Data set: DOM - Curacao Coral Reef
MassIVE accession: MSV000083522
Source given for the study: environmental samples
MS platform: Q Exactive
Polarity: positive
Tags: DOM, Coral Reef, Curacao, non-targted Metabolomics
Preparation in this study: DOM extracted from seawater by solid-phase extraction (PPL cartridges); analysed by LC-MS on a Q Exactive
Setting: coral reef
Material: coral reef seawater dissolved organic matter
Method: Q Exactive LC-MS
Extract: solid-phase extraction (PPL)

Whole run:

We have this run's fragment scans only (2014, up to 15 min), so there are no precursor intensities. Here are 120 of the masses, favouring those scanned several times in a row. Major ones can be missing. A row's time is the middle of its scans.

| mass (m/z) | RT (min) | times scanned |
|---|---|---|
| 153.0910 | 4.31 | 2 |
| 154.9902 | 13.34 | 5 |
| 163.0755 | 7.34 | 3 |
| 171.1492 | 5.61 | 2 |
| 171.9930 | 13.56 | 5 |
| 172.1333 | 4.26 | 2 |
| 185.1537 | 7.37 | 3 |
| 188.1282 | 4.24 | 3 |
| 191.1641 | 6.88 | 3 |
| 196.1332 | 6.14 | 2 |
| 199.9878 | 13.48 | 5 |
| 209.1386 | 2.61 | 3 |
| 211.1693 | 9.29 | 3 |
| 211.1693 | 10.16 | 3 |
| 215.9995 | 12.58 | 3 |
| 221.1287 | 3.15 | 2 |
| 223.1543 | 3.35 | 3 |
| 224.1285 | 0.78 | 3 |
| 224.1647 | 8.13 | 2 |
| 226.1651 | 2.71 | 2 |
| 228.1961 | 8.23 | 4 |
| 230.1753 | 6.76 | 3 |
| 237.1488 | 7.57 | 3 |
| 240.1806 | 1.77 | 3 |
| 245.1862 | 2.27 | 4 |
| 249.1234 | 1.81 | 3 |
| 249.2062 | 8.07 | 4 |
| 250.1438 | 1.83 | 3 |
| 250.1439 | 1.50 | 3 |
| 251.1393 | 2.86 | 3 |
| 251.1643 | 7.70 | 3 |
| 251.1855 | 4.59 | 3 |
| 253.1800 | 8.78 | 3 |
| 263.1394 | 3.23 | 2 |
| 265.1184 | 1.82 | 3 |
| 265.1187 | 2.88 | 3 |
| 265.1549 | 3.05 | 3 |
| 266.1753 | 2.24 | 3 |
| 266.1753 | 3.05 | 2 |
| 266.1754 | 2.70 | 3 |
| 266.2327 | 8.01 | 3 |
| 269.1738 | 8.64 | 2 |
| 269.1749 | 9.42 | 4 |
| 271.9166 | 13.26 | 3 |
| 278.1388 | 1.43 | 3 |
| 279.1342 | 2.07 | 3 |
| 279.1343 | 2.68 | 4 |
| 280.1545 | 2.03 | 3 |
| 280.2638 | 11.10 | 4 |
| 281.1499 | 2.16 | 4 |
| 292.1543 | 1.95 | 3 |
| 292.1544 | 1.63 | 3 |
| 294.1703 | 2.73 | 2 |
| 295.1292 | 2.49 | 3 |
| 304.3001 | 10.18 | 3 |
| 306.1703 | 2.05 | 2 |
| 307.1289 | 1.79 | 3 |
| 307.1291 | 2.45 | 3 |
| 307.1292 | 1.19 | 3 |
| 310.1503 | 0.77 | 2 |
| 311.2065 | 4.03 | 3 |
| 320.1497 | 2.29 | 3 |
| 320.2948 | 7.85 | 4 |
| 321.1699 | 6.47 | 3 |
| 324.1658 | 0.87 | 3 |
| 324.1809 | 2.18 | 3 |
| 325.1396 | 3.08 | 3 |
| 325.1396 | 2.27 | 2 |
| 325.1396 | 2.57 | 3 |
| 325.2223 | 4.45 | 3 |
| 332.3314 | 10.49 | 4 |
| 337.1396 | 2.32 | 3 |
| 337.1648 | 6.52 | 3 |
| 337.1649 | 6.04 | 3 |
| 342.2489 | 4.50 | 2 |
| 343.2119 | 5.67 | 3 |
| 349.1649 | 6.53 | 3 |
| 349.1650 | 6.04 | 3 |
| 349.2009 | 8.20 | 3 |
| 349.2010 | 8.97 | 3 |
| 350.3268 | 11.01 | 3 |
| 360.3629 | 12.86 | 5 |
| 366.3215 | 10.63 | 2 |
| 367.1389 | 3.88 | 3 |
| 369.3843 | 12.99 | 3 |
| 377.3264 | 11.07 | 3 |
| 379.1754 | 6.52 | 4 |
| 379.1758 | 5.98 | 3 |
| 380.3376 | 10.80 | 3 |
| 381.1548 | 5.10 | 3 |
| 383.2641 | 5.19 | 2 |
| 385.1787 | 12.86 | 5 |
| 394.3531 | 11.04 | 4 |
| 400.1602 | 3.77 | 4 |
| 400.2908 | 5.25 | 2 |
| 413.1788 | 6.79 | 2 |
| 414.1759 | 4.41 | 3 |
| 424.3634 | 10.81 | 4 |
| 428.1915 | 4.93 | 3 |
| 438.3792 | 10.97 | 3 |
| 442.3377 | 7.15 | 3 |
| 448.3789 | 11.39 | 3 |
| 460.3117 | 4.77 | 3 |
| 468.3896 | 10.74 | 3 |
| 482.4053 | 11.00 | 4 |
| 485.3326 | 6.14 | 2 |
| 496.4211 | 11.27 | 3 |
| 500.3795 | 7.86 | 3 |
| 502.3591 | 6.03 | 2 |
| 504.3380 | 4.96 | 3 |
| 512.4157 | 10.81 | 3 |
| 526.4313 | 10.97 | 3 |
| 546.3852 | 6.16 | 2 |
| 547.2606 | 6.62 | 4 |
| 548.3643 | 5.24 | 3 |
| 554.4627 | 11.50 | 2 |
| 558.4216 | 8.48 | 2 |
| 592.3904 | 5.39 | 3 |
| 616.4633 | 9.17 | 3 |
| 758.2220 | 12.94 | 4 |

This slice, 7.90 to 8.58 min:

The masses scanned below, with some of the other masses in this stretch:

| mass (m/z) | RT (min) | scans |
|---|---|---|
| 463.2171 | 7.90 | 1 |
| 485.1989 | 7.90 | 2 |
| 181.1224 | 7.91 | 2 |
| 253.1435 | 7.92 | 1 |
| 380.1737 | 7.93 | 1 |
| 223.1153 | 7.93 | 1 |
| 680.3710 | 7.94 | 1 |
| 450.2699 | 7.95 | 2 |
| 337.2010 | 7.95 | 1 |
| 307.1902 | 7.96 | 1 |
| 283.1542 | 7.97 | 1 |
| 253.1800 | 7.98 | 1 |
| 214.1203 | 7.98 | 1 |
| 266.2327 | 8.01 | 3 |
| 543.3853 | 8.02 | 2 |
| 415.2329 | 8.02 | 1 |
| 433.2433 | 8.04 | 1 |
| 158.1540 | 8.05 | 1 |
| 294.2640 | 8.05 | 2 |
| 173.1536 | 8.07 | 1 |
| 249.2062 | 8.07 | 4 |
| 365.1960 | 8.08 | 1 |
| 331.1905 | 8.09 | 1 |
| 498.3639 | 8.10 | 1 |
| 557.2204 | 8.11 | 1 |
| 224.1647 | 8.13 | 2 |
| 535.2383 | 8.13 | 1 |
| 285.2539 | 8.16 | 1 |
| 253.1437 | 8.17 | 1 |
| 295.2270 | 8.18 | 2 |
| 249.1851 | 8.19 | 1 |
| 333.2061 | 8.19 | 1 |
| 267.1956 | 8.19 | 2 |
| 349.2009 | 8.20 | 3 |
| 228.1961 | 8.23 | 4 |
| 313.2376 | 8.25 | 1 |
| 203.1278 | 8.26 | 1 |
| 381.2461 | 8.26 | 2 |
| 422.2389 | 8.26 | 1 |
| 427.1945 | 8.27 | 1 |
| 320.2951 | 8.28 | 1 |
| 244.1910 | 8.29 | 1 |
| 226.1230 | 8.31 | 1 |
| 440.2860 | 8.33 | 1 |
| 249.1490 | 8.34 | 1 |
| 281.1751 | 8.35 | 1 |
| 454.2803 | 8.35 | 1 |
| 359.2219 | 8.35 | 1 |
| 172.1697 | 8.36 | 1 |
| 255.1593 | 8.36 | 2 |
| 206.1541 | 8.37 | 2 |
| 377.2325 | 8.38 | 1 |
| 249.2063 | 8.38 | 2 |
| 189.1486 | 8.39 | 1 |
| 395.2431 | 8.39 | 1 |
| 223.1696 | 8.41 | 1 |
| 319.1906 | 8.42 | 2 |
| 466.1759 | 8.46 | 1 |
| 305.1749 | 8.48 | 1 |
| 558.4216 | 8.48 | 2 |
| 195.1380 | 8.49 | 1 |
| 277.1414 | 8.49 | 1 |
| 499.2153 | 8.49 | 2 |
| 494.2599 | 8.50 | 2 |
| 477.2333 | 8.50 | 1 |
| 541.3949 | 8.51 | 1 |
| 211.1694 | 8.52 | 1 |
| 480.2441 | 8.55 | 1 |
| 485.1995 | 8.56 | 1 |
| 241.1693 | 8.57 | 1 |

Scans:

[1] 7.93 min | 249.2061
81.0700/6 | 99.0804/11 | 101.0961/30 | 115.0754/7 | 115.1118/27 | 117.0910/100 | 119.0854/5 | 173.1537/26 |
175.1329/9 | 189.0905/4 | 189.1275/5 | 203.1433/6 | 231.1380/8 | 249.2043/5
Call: Ion C13H29O4+, likely [M+H]+ of C13H28O4; structure open. Likely class: Organooxygen compounds.
Annotated peaks:
  249.2043 C13H29O4+ precursor
  175.1329 C9H19O3+ (loss of C4H10O)
  173.1537 C10H21O2+ (loss of C3H8O2)
  119.0854 C9H11+
  117.0910 C6H13O2+ (loss of C7H16O2)
  115.1118 C7H15O+ (loss of C6H14O3)
  115.0754 C6H11O2+
  101.0961 C6H13O+ (loss of C7H16O3)
  99.0804 C6H11O+
  81.0700 C6H9+

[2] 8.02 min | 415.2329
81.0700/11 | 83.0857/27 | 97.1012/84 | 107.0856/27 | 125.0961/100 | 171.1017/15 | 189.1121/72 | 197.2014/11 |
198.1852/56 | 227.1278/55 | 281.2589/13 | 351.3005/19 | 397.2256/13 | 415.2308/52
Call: The ion is C21H35O8+.
Annotated peaks:
  415.2308 C21H35O8+ precursor
  227.1278 C12H19O4+ (loss of C9H16O4)
  189.1121 C9H17O4+
  171.1017 C9H15O3+
  125.0961 C8H13O+
  107.0856 C8H11+
  97.1012 C7H13+
  83.0857 C6H11+
  81.0700 C6H9+

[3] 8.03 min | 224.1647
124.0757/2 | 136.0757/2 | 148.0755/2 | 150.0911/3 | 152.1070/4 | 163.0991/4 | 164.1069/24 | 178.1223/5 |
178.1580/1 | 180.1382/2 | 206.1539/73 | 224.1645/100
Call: Ion C13H22NO2+, likely [M+H]+ of C13H21NO2; structure open.
Annotated peaks:
  224.1645 C13H22NO2+ precursor
  206.1539 C13H20NO+ (loss of H2O)
  178.1223 C11H16NO+ (loss of C2H6O)
  164.1069 C10H14NO+ (loss of C3H8O)
  152.1070 C9H14NO+ (loss of C4H8O)

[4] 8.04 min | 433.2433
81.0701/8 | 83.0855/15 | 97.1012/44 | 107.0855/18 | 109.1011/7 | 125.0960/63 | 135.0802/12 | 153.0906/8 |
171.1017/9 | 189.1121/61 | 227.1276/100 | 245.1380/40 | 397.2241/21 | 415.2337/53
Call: Probably not a sample metabolite as such: magnesium adduct ion, MgC18H39N3O5S+.

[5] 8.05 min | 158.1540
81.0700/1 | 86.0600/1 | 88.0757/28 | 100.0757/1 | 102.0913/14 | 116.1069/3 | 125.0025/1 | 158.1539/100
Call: Ion C9H20NO+, likely [M+H]+ of C9H19NO; structure open.
Annotated peaks:
  158.1539 C9H20NO+ precursor
  116.1069 C6H14NO+ (loss of C3H6)
  102.0913 C5H12NO+ (loss of C4H8)
  100.0757 C5H10NO+ (loss of C4H10)
  88.0757 C4H10NO+ (loss of C5H10)

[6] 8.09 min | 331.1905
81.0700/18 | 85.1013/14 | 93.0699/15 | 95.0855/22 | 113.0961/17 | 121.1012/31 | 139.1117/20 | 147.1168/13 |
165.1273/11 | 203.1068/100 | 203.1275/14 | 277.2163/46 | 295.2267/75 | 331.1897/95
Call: The ion is C20H27O4+.
Annotated peaks:
  331.1897 C20H27O4+ precursor
  203.1275 C10H19O4+ (loss of C10H8)
  203.1068 C13H15O2+ (loss of C7H12O2)
  165.1273 C11H17O+ (loss of C9H10O3)
  147.1168 C11H15+ (loss of C9H12O4)
  139.1117 C9H15O+ (loss of C11H12O3)
  121.1012 C9H13+
  113.0961 C7H13O+
  95.0855 C7H11+
  93.0699 C7H9+
  85.1013 C6H13+
  81.0700 C6H9+

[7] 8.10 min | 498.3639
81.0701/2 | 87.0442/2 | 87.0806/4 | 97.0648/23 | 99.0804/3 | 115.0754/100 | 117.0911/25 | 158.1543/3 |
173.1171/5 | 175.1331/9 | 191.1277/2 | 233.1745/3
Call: Ion C24H52NO9+, likely [M+NH4]+ of C24H48O9; structure open.
Annotated peaks:
  175.1331 C9H19O3+
  173.1171 C9H17O3+
  117.0911 C6H13O2+
  115.0754 C6H11O2+
  97.0648 C6H9O+

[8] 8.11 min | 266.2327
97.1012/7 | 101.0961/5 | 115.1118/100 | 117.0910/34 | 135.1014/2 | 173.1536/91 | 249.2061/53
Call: Appears at about the same time as scan 1, and together they fit one molecule, C13H28O4, as [M+H]+ there and [M+NH4]+ here. [M+NH4]+ of C13H28O4, probably Tri(propylene glycol) butyl ether, CCCCOCC(C)OCC(C)OCC(C)O. Likely class: Organooxygen compounds.
Annotated peaks:
  249.2061 C13H29O4+ (loss of NH3)
  173.1536 C10H21O2+ (*C(C)COC(C)COCCCC)
  117.0910 C6H13O2+ (*CC(C)OCC(C)O)
  115.1118 C7H15O+ (*C(C)COCCCC)
  101.0961 C6H13O+
  97.1012 C7H13+
Structure candidates for C13H28O4 [M+NH4]+, most likely first:
  0.71 Tri(propylene glycol) butyl ether, CCCCOCC(C)OCC(C)OCC(C)O
  0.08 3-[3-(3-butoxypropoxy)propoxy]propan-1-ol, CCCCOCCCOCCCOCCCO
  0.21 other

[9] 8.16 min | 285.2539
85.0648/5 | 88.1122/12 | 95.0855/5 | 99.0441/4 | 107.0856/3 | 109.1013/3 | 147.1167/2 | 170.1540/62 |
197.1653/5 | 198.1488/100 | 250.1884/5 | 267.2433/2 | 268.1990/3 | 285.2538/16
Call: [M+H]+ of C16H32N2O2; best candidate, uncertain: N,N'-dipentylhexanediamide, CCCCCNC(=O)CCCCC(=O)NCCCCC. Likely class: Fatty Acyls.
Annotated peaks:
  285.2538 C16H33N2O2+ precursor
  198.1488 C11H20NO2+ (loss of C5H13N)
  197.1653 C11H21N2O+ (loss of C5H12O)
  170.1540 C10H20NO+ (loss of C6H13NO)
  95.0855 C7H11+ (loss of C9H22N2O2)
  88.1122 C5H14N+ (loss of C11H19NO2)
  85.0648 C5H9O+
Structure candidates for C16H32N2O2 [M+H]+, most likely first:
  0.57 N,N'-dipentylhexanediamide, CCCCCNC(=O)CCCCC(=O)NCCCCC
  0.06 N,N'-bis(3-methylbutyl)hexanediamide, CC(C)CCNC(=O)CCCCC(=O)NCCC(C)C
  0.37 other

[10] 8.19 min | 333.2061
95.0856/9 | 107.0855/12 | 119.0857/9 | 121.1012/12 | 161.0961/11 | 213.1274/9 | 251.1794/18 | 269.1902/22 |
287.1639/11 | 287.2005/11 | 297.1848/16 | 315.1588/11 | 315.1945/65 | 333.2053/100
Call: Ion C20H29O4+, likely [M+H]+ of C20H28O4; structure open.
Annotated peaks:
  333.2053 C20H29O4+ precursor
  315.1945 C20H27O3+ (loss of H2O)
  297.1848 C20H25O2+ (loss of 2 H2O)
  287.2005 C19H27O2+ (loss of CH2O2)
  287.1639 C18H23O3+ (loss of C2H6O)
  269.1902 C19H25O+ (loss of CH2O2 + H2O)
  251.1794 C19H23+
  213.1274 C15H17O+ (loss of C5H12O3)
  161.0961 C11H13O+ (loss of C9H16O3)
  121.1012 C9H13+
  119.0857 C9H11+
  107.0855 C8H11+
  95.0856 C7H11+

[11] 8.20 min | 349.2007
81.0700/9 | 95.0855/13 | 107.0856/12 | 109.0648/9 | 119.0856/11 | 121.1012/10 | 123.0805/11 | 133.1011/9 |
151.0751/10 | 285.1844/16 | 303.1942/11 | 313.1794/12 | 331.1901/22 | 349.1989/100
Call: The ion is C20H29O5+.
Annotated peaks:
  349.1989 C20H29O5+ precursor
  331.1901 C20H27O4+ (loss of H2O)
  313.1794 C20H25O3+ (loss of 2 H2O)
  285.1844 C19H25O2+ (loss of CH2O2 + H2O)
  151.0751 C9H11O2+ (loss of C11H18O3)
  133.1011 C10H13+
  123.0805 C8H11O+
  121.1012 C9H13+
  119.0856 C9H11+
  109.0648 C7H9O+
  107.0856 C8H11+
  95.0855 C7H11+
  81.0700 C6H9+

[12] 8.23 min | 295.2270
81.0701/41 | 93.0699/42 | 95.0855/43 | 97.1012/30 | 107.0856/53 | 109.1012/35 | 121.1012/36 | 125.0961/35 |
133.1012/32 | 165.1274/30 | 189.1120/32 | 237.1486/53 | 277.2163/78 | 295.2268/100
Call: The ion is C18H31O3+.
Annotated peaks:
  295.2268 C18H31O3+ precursor
  277.2163 C18H29O2+ (loss of H2O)
  237.1486 C14H21O3+ (loss of C4H10)
  165.1274 C11H17O+ (loss of C7H14O2)
  133.1012 C10H13+ (loss of C8H18O3)
  125.0961 C8H13O+ (loss of C10H18O2)
  121.1012 C9H13+ (loss of C9H18O3)
  109.1012 C8H13+ (loss of C10H18O3)
  107.0856 C8H11+ (loss of C10H20O3)
  97.1012 C7H13+ (loss of C11H18O3)
  95.0855 C7H11+
  93.0699 C7H9+
  81.0701 C6H9+

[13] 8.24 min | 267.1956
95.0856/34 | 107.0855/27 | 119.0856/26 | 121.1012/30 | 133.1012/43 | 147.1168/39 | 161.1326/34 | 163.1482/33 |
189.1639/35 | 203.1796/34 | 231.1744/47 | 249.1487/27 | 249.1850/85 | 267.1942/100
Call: Ion C16H27O3+, likely [M+H]+ of C16H26O3; structure open.
Annotated peaks:
  267.1942 C16H27O3+ precursor
  249.1850 C16H25O2+ (loss of H2O)
  231.1744 C16H23O+ (loss of 2 H2O)
  203.1796 C15H23+ (loss of CH2O2 + H2O)
  189.1639 C14H21+ (loss of C2H6O3)
  163.1482 C12H19+ (loss of C4H8O3)
  161.1326 C12H17+ (loss of C4H10O3)
  147.1168 C11H15+ (loss of C5H12O3)
  133.1012 C10H13+ (loss of C6H14O3)
  121.1012 C9H13+ (loss of C7H14O3)
  119.0856 C9H11+ (loss of C7H16O3)
  107.0855 C8H11+ (loss of C8H16O3)
  95.0856 C7H11+ (loss of C9H16O3)

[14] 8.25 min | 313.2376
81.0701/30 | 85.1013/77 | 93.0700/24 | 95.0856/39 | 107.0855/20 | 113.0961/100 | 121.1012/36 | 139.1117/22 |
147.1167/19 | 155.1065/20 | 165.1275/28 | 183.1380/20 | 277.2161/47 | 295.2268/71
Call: The ion is C18H33O4+.
Annotated peaks:
  295.2268 C18H31O3+ (loss of H2O)
  277.2161 C18H29O2+ (loss of 2 H2O)
  183.1380 C11H19O2+ (loss of C7H14O2)
  165.1275 C11H17O+ (loss of C7H16O3)
  155.1065 C9H15O2+ (loss of C9H18O2)
  147.1167 C11H15+
  139.1117 C9H15O+ (loss of C9H18O3)
  121.1012 C9H13+ (loss of C9H20O4)
  113.0961 C7H13O+
  107.0855 C8H11+
  95.0856 C7H11+
  93.0700 C7H9+
  85.1013 C6H13+
  81.0701 C6H9+

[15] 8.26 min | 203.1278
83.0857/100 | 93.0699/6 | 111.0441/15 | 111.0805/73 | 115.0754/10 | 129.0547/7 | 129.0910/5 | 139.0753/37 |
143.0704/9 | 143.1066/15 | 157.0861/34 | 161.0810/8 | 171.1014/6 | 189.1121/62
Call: Ion C10H19O4+, likely [M+H]+ of C10H18O4; structure open.
Annotated peaks:
  189.1121 C9H17O4+ (loss of CH2)
  171.1014 C9H15O3+ (loss of CH4O)
  161.0810 C7H13O4+ (loss of C3H6)
  157.0861 C8H13O3+ (loss of C2H6O)
  143.1066 C8H15O2+ (loss of C2H4O2)
  143.0704 C7H11O3+ (loss of C3H8O)
  139.0753 C8H11O2+
  129.0910 C7H13O2+ (loss of C3H6O2)
  129.0547 C6H9O3+ (loss of C4H10O)
  115.0754 C6H11O2+ (loss of C4H8O2)
  111.0805 C7H11O+ (loss of C3H8O3)
  111.0441 C6H7O2+
  93.0699 C7H9+
  83.0857 C6H11+ (loss of C4H8O4)
Structure candidates for C10H18O4 [M+H]+, most likely first:
  0.18 8-ethoxy-8-oxooctanoic acid, CCOC(=O)CCCCCCC(=O)O
  0.13 Dimethyl suberate, COC(=O)CCCCCCC(=O)OC
  0.09 Sebacic acid, O=C(O)CCCCCCCCC(=O)O
  0.08 COC(=O)CCCCCCCC(=O)O
  0.52 other

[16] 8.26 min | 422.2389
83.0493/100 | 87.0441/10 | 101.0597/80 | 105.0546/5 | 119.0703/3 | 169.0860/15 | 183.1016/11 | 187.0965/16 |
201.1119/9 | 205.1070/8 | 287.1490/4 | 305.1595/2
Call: Ion C19H36NO9+, likely [M+NH4]+ of C19H32O9; structure open.
Annotated peaks:
  287.1490 C14H23O6+ (loss of C5H13NO3)
  205.1070 C9H17O5+
  201.1119 C10H17O4+
  187.0965 C9H15O4+
  183.1016 C10H15O3+
  169.0860 C9H13O3+
  105.0546 C4H9O3+
  101.0597 C5H9O2+
  87.0441 C4H7O2+
  83.0493 C5H7O+

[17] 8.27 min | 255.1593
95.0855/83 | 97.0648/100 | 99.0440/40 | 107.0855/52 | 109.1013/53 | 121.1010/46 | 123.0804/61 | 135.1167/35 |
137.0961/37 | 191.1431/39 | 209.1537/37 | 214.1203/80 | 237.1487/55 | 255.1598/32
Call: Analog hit: Dihydroartemisinin | CC1CCC2C(C)C(O)OC3OC4(C)CCC1C32OO4 | [M+H-H2O]+ | delta -12.0000 | -C. Ion formula C14H23O4+. Treat the relationship as a lead only.
Annotated peaks:
  255.1598 C14H23O4+ precursor
  237.1487 C14H21O3+ (loss of H2O)
  209.1537 C13H21O2+ (loss of CH2O2)
  191.1431 C13H19O+ (loss of CH2O2 + H2O)
  137.0961 C9H13O+ (loss of C5H10O3)
  135.1167 C10H15+ (loss of C4H8O4)
  123.0804 C8H11O+ (loss of C6H12O3)
  121.1010 C9H13+ (loss of C5H10O4)
  109.1013 C8H13+ (loss of C6H10O4)
  107.0855 C8H11+ (loss of C6H12O4)
  97.0648 C6H9O+ (loss of C8H14O3)
  95.0855 C7H11+ (loss of C7H12O4)

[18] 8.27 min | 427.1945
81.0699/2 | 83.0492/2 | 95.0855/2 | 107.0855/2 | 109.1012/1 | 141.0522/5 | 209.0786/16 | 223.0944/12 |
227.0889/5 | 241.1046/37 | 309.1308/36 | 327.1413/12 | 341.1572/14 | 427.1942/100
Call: Appears at about the same time as scan 16, and together they fit one molecule, C19H32O9, as [M+NH4]+ there and [M+Na]+ here. That would make the ion C19H32NaO9+.
Annotated peaks:
  427.1942 C19H32NaO9+ precursor
  341.1572 C15H26NaO7+ (loss of C4H6O2)
  327.1413 C14H24NaO7+ (loss of C5H8O2)
  309.1308 C14H22NaO6+ (loss of C5H10O3)
  241.1046 C10H18NaO5+ (loss of C9H14O4)
  227.0889 C9H16NaO5+
  223.0944 C10H16NaO4+
  209.0786 C9H14NaO4+
  141.0522 C5H10NaO3+
  107.0855 C8H11+
  95.0855 C7H11+
  83.0492 C5H7O+
  81.0699 C6H9+

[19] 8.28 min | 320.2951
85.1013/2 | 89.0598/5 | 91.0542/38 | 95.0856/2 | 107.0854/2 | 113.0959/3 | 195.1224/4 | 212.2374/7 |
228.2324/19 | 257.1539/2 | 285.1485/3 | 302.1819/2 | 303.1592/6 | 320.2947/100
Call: The ion is C21H38NO+. Likely class: Benzene and substituted derivatives.
Annotated peaks:
  320.2947 C21H38NO+ precursor
  228.2324 C14H30NO+ (loss of C7H8)
  212.2374 C14H30N+ (loss of C7H8O)
  113.0959 C7H13O+
  107.0854 C8H11+
  95.0856 C7H11+
  91.0542 C7H7+
  85.1013 C6H13+
Structure candidates for C21H38NO [M]+, most likely first:
  0.18 benzyl-(2-hydroxydodecyl)-dimethylazanium, CCCCCCCCCCC(O)C[N+](C)(C)Cc1ccccc1
  0.12 benzyl-(12-hydroxydodecyl)-dimethylazanium, C[N+](C)(CCCCCCCCCCCCO)Cc1ccccc1
  0.05 benzyl-(11-hydroxydodecyl)-dimethylazanium, CC(O)CCCCCCCCCC[N+](C)(C)Cc1ccccc1
  0.65 other

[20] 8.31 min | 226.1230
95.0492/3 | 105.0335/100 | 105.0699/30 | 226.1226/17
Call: The ion is C15H16NO+. Likely class: Benzene and substituted derivatives.
Annotated peaks:
  226.1226 C15H16NO+ precursor
  105.0699 C8H9+ (loss of C7H7NO)
  105.0335 C7H5O+ (loss of C8H11N)

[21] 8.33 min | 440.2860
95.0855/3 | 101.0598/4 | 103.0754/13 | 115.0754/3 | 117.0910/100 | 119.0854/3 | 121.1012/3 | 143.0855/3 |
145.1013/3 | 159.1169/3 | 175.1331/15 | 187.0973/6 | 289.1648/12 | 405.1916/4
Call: Ion C20H42NO9+, likely [M+NH4]+ of C20H38O9; structure open.
Annotated peaks:
  187.0973 C9H15O4+
  175.1331 C9H19O3+
  117.0910 C6H13O2+
  103.0754 C5H11O2+

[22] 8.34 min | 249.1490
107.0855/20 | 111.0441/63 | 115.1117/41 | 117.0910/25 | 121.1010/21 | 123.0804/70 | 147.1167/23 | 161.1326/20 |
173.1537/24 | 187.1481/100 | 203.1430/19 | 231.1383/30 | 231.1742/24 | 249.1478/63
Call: The ion is C15H21O3+.
Annotated peaks:
  249.1478 C15H21O3+ precursor
  231.1383 C15H19O2+ (loss of H2O)
  203.1430 C14H19O+ (loss of CH2O2)
  187.1481 C14H19+ (loss of CH2O3)
  161.1326 C12H17+ (loss of C3H4O3)
  147.1167 C11H15+ (loss of C4H6O3)
  123.0804 C8H11O+ (loss of C7H10O2)
  121.1010 C9H13+ (loss of C6H8O3)
  117.0910 C6H13O2+ (loss of C9H8O)
  115.1117 C7H15O+ (loss of C8H6O2)
  111.0441 C6H7O2+ (loss of C9H14O)
  107.0855 C8H11+ (loss of C7H10O3)

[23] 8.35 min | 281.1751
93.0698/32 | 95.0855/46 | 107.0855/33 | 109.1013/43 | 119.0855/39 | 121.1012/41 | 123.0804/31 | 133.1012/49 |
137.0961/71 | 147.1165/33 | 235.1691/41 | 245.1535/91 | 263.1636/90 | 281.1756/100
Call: The ion is C16H25O4+.
Annotated peaks:
  281.1756 C16H25O4+ precursor
  263.1636 C16H23O3+ (loss of H2O)
  245.1535 C16H21O2+ (loss of 2 H2O)
  235.1691 C15H23O2+ (loss of CH2O2)
  147.1165 C11H15+ (loss of C5H10O4)
  137.0961 C9H13O+ (loss of C7H12O3)
  133.1012 C10H13+ (loss of C6H12O4)
  123.0804 C8H11O+ (loss of C8H14O3)
  121.1012 C9H13+ (loss of C7H12O4)
  119.0855 C9H11+ (loss of C7H14O4)
  109.1013 C8H13+ (loss of C8H12O4)
  107.0855 C8H11+ (loss of C8H14O4)
  95.0855 C7H11+ (loss of C9H14O4)
  93.0698 C7H9+ (loss of C9H16O4)

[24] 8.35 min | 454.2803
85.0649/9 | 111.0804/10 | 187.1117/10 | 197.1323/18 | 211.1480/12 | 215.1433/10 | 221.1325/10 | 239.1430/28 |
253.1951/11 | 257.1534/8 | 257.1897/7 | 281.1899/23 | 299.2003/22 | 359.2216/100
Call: Ion C24H40NO7+, likely [M+NH4]+ of C24H36O7; structure open.
Annotated peaks:
  359.2216 C22H31O4+
  257.1897 C18H25O+ (loss of C6H15NO6)
  239.1430 C17H19O+
  221.1325 C17H17+
  215.1433 C15H19O+
  211.1480 C16H19+
  197.1323 C15H17+
  187.1117 C13H15O+
  111.0804 C7H11O+
  85.0649 C5H9O+

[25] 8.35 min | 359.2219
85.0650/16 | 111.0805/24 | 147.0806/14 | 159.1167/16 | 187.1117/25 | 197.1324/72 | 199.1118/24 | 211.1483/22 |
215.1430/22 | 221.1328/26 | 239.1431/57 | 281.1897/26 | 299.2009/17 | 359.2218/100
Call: The ion is C22H31O4+.
Annotated peaks:
  359.2218 C22H31O4+ precursor
  299.2009 C20H27O2+ (loss of C2H4O2)
  281.1897 C20H25O+ (loss of C2H6O3)
  239.1431 C17H19O+ (loss of C5H12O3)
  215.1430 C15H19O+ (loss of C7H12O3)
  211.1483 C16H19+ (loss of C6H12O4)
  199.1118 C14H15O+ (loss of C8H16O3)
  197.1324 C15H17+ (loss of C7H14O4)
  187.1117 C13H15O+ (loss of C9H16O3)
  159.1167 C12H15+
  147.0806 C10H11O+
  111.0805 C7H11O+
  85.0650 C5H9O+

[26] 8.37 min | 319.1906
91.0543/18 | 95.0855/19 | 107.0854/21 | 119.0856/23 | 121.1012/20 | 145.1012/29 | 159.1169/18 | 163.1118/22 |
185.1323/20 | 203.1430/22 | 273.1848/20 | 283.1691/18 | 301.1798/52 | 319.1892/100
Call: The ion is C19H27O4+.
Annotated peaks:
  319.1892 C19H27O4+ precursor
  301.1798 C19H25O3+ (loss of H2O)
  283.1691 C19H23O2+ (loss of 2 H2O)
  273.1848 C18H25O2+ (loss of CH2O2)
  203.1430 C14H19O+ (loss of C5H8O3)
  185.1323 C14H17+ (loss of C5H10O4)
  163.1118 C11H15O+ (loss of C8H12O3)
  159.1169 C12H15+ (loss of C7H12O4)
  145.1012 C11H13+ (loss of C8H14O4)
  121.1012 C9H13+ (loss of C10H14O4)
  119.0856 C9H11+
  107.0854 C8H11+
  95.0855 C7H11+
  91.0543 C7H7+

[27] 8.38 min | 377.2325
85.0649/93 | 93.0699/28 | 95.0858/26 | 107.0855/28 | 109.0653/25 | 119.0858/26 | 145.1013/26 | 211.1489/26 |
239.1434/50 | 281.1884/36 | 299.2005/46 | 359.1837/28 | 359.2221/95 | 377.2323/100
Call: The ion is C22H33O5+.
Annotated peaks:
  377.2323 C22H33O5+ precursor
  359.2221 C22H31O4+ (loss of H2O)
  299.2005 C20H27O2+ (loss of C2H6O3)
  211.1489 C16H19+ (loss of C6H14O5)
  145.1013 C11H13+
  119.0858 C9H11+
  109.0653 C7H9O+
  107.0855 C8H11+
  95.0858 C7H11+
  93.0699 C7H9+
  85.0649 C5H9O+

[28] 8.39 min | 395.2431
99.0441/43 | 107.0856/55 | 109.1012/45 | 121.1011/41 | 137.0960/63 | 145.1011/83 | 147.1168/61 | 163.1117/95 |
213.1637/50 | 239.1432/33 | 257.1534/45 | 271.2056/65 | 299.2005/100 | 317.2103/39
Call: Ion C22H35O6+, likely [M+H]+ of C22H34O6; structure open.
Annotated peaks:
  317.2103 C20H29O3+ (loss of C2H6O3)
  299.2005 C20H27O2+
  271.2056 C19H27O+ (loss of C3H8O5)
  213.1637 C16H21+ (loss of C6H14O6)
  163.1117 C11H15O+
  147.1168 C11H15+
  145.1011 C11H13+
  137.0960 C9H13O+
  121.1011 C9H13+
  109.1012 C8H13+
  107.0856 C8H11+
  99.0441 C5H7O2+

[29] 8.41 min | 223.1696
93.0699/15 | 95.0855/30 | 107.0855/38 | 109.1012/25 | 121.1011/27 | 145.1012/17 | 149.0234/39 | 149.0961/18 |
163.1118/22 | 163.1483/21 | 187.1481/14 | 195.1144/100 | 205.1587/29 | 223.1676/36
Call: The ion is C14H23O2+.
Annotated peaks:
  223.1676 C14H23O2+ precursor
  205.1587 C14H21O+ (loss of H2O)
  187.1481 C14H19+ (loss of 2 H2O)
  163.1483 C12H19+ (loss of C2H4O2)
  163.1118 C11H15O+ (loss of C3H8O)
  149.0961 C10H13O+ (loss of C4H10O)
  145.1012 C11H13+
  121.1011 C9H13+ (loss of C5H10O2)
  109.1012 C8H13+ (loss of C6H10O2)
  107.0855 C8H11+ (loss of C6H12O2)
  95.0855 C7H11+ (loss of C7H12O2)
  93.0699 C7H9+ (loss of C7H14O2)

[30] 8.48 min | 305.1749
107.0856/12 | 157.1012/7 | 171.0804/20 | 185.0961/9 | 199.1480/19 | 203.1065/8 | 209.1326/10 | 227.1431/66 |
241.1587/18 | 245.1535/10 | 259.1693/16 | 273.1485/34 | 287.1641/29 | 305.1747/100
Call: The ion is C18H25O4+.
Annotated peaks:
  305.1747 C18H25O4+ precursor
  287.1641 C18H23O3+ (loss of H2O)
  273.1485 C17H21O3+ (loss of CH4O)
  259.1693 C17H23O2+ (loss of CH2O2)
  245.1535 C16H21O2+ (loss of C2H4O2)
  241.1587 C17H21O+ (loss of CH2O2 + H2O)
  227.1431 C16H19O+ (loss of C2H6O3)
  209.1326 C16H17+
  203.1065 C13H15O2+ (loss of C5H10O2)
  199.1480 C15H19+ (loss of C3H6O4)
  185.0961 C13H13O+ (loss of C5H12O3)
  171.0804 C12H11O+ (loss of C6H14O3)
  157.1012 C12H13+ (loss of C6H12O4)
  107.0856 C8H11+ (loss of C10H14O4)

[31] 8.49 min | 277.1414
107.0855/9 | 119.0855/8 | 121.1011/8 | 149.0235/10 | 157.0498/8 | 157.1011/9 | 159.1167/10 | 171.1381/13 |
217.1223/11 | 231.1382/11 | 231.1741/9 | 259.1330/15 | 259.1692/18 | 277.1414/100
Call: Ion C14H22NaO4+, likely [M+Na]+ of C14H22O4; structure open. This ion alone may not settle the call.
Annotated peaks:
  277.1414 C14H22NaO4+ precursor
  217.1223 C14H17O2+
  171.1381 C10H19O2+ (loss of C4H3NaO2)
  159.1167 C12H15+
  157.1011 C12H13+
  157.0498 C7H9O4+ (loss of C7H13Na)
  121.1011 C9H13+ (loss of C5H9NaO4)
  119.0855 C9H11+ (loss of C5H11NaO4)
  107.0855 C8H11+ (loss of C6H11NaO4)

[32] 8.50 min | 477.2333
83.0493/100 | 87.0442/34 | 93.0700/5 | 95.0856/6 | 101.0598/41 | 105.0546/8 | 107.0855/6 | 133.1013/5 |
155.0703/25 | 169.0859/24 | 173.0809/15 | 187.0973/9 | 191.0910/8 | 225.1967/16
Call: Ion C22H37O11+, likely [M+H]+ of C22H36O11; structure open.
Annotated peaks:
  191.0910 C8H15O5+
  187.0973 C9H15O4+
  173.0809 C8H13O4+
  169.0859 C9H13O3+
  155.0703 C8H11O3+
  133.1013 C10H13+
  107.0855 C8H11+
  105.0546 C4H9O3+
  101.0598 C5H9O2+
  95.0856 C7H11+
  93.0700 C7H9+
  87.0442 C4H7O2+
  83.0493 C5H7O+

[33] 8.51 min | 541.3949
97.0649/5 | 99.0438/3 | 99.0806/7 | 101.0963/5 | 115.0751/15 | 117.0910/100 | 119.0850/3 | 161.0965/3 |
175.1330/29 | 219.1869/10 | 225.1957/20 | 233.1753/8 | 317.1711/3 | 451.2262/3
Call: [M+H]+ of C27H56O10; best candidate, uncertain: PPG (9), CC(O)COC(C)COC(C)COC(C)COC(C)COC(C)COC(C)COC(C)COC(C)CO.
Annotated peaks:
  233.1753 C12H25O4+
  175.1330 C9H19O3+
  117.0910 C6H13O2+
  115.0751 C6H11O2+
  101.0963 C6H13O+
  99.0806 C6H11O+
  97.0649 C6H9O+
Structure candidates for C27H56O10 [M+H]+, most likely first:
  0.65 PPG (9), CC(O)COC(C)COC(C)COC(C)COC(C)COC(C)COC(C)COC(C)COC(C)CO
  0.35 other

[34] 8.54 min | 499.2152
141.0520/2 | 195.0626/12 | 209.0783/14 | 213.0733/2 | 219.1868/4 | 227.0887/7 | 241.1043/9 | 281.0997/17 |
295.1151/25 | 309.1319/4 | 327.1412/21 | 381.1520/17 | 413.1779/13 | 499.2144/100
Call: Appears at about the same time as scan 32, and the two masses fit one molecule, C22H36O11, as [M+H]+ there and [M+Na]+ here. The ion is then C22H36NaO11+.
Annotated peaks:
  499.2144 C22H36NaO11+ precursor
  413.1779 C18H30NaO9+ (loss of C4H6O2)
  381.1520 C17H26NaO8+ (loss of C5H10O3)
  327.1412 C14H24NaO7+ (loss of C8H12O4)
  295.1151 C13H20NaO6+
  281.0997 C12H18NaO6+
  241.1043 C10H18NaO5+
  227.0887 C9H16NaO5+
  213.0733 C8H14NaO5+
  209.0783 C9H14NaO4+
  195.0626 C8H12NaO4+
  141.0520 C5H10NaO3+

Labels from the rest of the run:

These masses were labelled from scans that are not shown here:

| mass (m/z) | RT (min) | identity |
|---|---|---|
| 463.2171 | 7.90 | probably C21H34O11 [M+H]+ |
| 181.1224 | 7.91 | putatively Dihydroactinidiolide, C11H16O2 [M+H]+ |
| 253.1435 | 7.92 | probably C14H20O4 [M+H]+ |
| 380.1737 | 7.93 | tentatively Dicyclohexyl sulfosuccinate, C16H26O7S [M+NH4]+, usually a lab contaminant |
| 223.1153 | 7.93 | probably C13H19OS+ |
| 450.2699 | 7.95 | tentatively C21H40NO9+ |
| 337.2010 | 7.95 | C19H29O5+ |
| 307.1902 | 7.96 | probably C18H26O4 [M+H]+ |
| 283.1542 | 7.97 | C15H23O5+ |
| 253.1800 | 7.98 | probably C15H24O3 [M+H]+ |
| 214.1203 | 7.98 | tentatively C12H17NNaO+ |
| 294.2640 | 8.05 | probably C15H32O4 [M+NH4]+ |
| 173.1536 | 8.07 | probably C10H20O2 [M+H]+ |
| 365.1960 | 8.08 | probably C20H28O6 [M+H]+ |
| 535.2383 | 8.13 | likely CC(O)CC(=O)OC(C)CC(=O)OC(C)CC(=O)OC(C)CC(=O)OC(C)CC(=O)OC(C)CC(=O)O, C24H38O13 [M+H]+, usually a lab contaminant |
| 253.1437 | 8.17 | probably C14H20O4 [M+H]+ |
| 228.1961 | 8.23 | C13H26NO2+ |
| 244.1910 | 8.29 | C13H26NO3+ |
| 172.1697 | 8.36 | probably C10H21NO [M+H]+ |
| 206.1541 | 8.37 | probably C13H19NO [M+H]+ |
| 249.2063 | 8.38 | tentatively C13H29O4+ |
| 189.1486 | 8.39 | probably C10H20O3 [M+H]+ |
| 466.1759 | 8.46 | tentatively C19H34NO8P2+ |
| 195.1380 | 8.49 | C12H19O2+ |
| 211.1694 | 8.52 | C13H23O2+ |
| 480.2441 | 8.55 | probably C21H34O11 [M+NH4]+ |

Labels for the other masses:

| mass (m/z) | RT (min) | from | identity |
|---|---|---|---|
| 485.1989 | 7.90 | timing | probably [M+Na]+ of the molecule that gives 463.2171 (C21H34O11) |
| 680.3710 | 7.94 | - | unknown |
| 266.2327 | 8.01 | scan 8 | likely Tri(propylene glycol) butyl ether, C13H28O4 [M+NH4]+, usually a lab contaminant |
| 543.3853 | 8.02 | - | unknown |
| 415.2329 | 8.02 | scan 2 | C21H35O8+ |
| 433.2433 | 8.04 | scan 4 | probably a magnesium adduct ion |
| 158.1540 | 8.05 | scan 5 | probably C9H19NO [M+H]+ |
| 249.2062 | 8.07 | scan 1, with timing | probably [M+H]+ of the molecule that gives 266.2327 (likely Tri(propylene glycol) butyl ether), usually a lab contaminant |
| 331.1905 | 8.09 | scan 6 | C20H27O4+ |
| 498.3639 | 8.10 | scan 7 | probably C24H48O9 [M+NH4]+ |
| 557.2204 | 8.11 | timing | probably [M+Na]+ of the molecule that gives 535.2383 (C24H38O13), usually a lab contaminant |
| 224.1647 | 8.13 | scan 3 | probably C13H21NO2 [M+H]+ |
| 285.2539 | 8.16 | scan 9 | tentatively N,N'-dipentylhexanediamide, C16H32N2O2 [M+H]+, usually a lab contaminant |
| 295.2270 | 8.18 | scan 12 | C18H31O3+ |
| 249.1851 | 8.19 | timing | probably [M+H-H2O]+ of the molecule that gives 267.1956 (C16H26O3) |
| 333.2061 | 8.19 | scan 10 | probably C20H28O4 [M+H]+ |
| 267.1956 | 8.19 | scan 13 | probably C16H26O3 [M+H]+ |
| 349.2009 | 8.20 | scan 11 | C20H29O5+ |
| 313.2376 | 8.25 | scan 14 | C18H33O4+ |
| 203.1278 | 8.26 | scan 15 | probably C10H18O4 [M+H]+ |
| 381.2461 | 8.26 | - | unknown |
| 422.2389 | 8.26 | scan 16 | probably C19H32O9 [M+NH4]+ |
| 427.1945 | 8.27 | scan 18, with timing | probably [M+Na]+ of the molecule that gives 422.2389 (C19H32O9) |
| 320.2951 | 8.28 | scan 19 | C21H38NO+ |
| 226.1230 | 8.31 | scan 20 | C15H16NO+ |
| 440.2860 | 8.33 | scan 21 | probably C20H38O9 [M+NH4]+ |
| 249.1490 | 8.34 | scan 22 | C15H21O3+ |
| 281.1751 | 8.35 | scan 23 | C16H25O4+ |
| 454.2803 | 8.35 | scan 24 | probably C24H36O7 [M+NH4]+ |
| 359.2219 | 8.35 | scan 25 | C22H31O4+ |
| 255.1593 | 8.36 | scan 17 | C14H23O4+ |
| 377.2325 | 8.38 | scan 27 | C22H33O5+ |
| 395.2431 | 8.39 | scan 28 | probably C22H34O6 [M+H]+ |
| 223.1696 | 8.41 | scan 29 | C14H23O2+ |
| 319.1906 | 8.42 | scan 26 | C19H27O4+ |
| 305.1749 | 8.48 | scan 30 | C18H25O4+ |
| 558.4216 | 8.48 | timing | probably [M+NH4]+ of the molecule that gives 541.3949 (tentatively PPG (9)), usually a lab contaminant |
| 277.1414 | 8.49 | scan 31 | probably C14H22O4 [M+Na]+ |
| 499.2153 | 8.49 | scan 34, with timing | probably [M+Na]+ of the molecule that gives 477.2333 (C22H36O11) |
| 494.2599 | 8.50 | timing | probably [M+NH4]+ of the molecule that gives 477.2333 (C22H36O11) |
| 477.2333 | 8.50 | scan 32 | probably C22H36O11 [M+H]+ |
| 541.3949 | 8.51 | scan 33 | tentatively PPG (9), C27H56O10 [M+H]+, usually a lab contaminant |
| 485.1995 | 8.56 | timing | probably [M+Na]+ of the molecule that gives 480.2441 (C21H34O11) |
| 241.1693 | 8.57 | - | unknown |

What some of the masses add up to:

- At 7.90 min, 2 masses probably come from one molecule, C21H34O11: 463.2171 [M+H]+ and 485.1989 [M+Na]+.
- At 8.01 min, 2 masses probably come from one molecule, likely Tri(propylene glycol) butyl ether (C13H28O4), usually a lab contaminant: 266.2327 [M+NH4]+ and 249.2062 [M+H]+.
- At 8.13 min, 2 masses probably come from one molecule, likely CC(O)CC(=O)OC(C)CC(=O)OC(C)CC(=O)OC(C)CC(=O)OC(C)CC(=O)OC(C)CC(=O)O (C24H38O13), usually a lab contaminant: 535.2383 [M+H]+ and 557.2204 [M+Na]+.
- At 8.19 min, 2 masses probably come from one molecule, C16H26O3: 267.1956 [M+H]+ and 249.1851 [M+H-H2O]+.
- At 8.26 min, 2 masses probably come from one molecule, C19H32O9: 422.2389 [M+NH4]+ and 427.1945 [M+Na]+.
- At 8.50 min, 3 masses probably come from one molecule, C22H36O11: 477.2333 [M+H]+, 499.2153 [M+Na]+ and 494.2599 [M+NH4]+.
- At 8.51 min, 2 masses probably come from one molecule, tentatively PPG (9) (C27H56O10), usually a lab contaminant: 541.3949 [M+H]+ and 558.4216 [M+NH4]+.
- At 8.55 min, 2 masses probably come from one molecule, C21H34O11: 480.2441 [M+NH4]+ and 485.1995 [M+Na]+.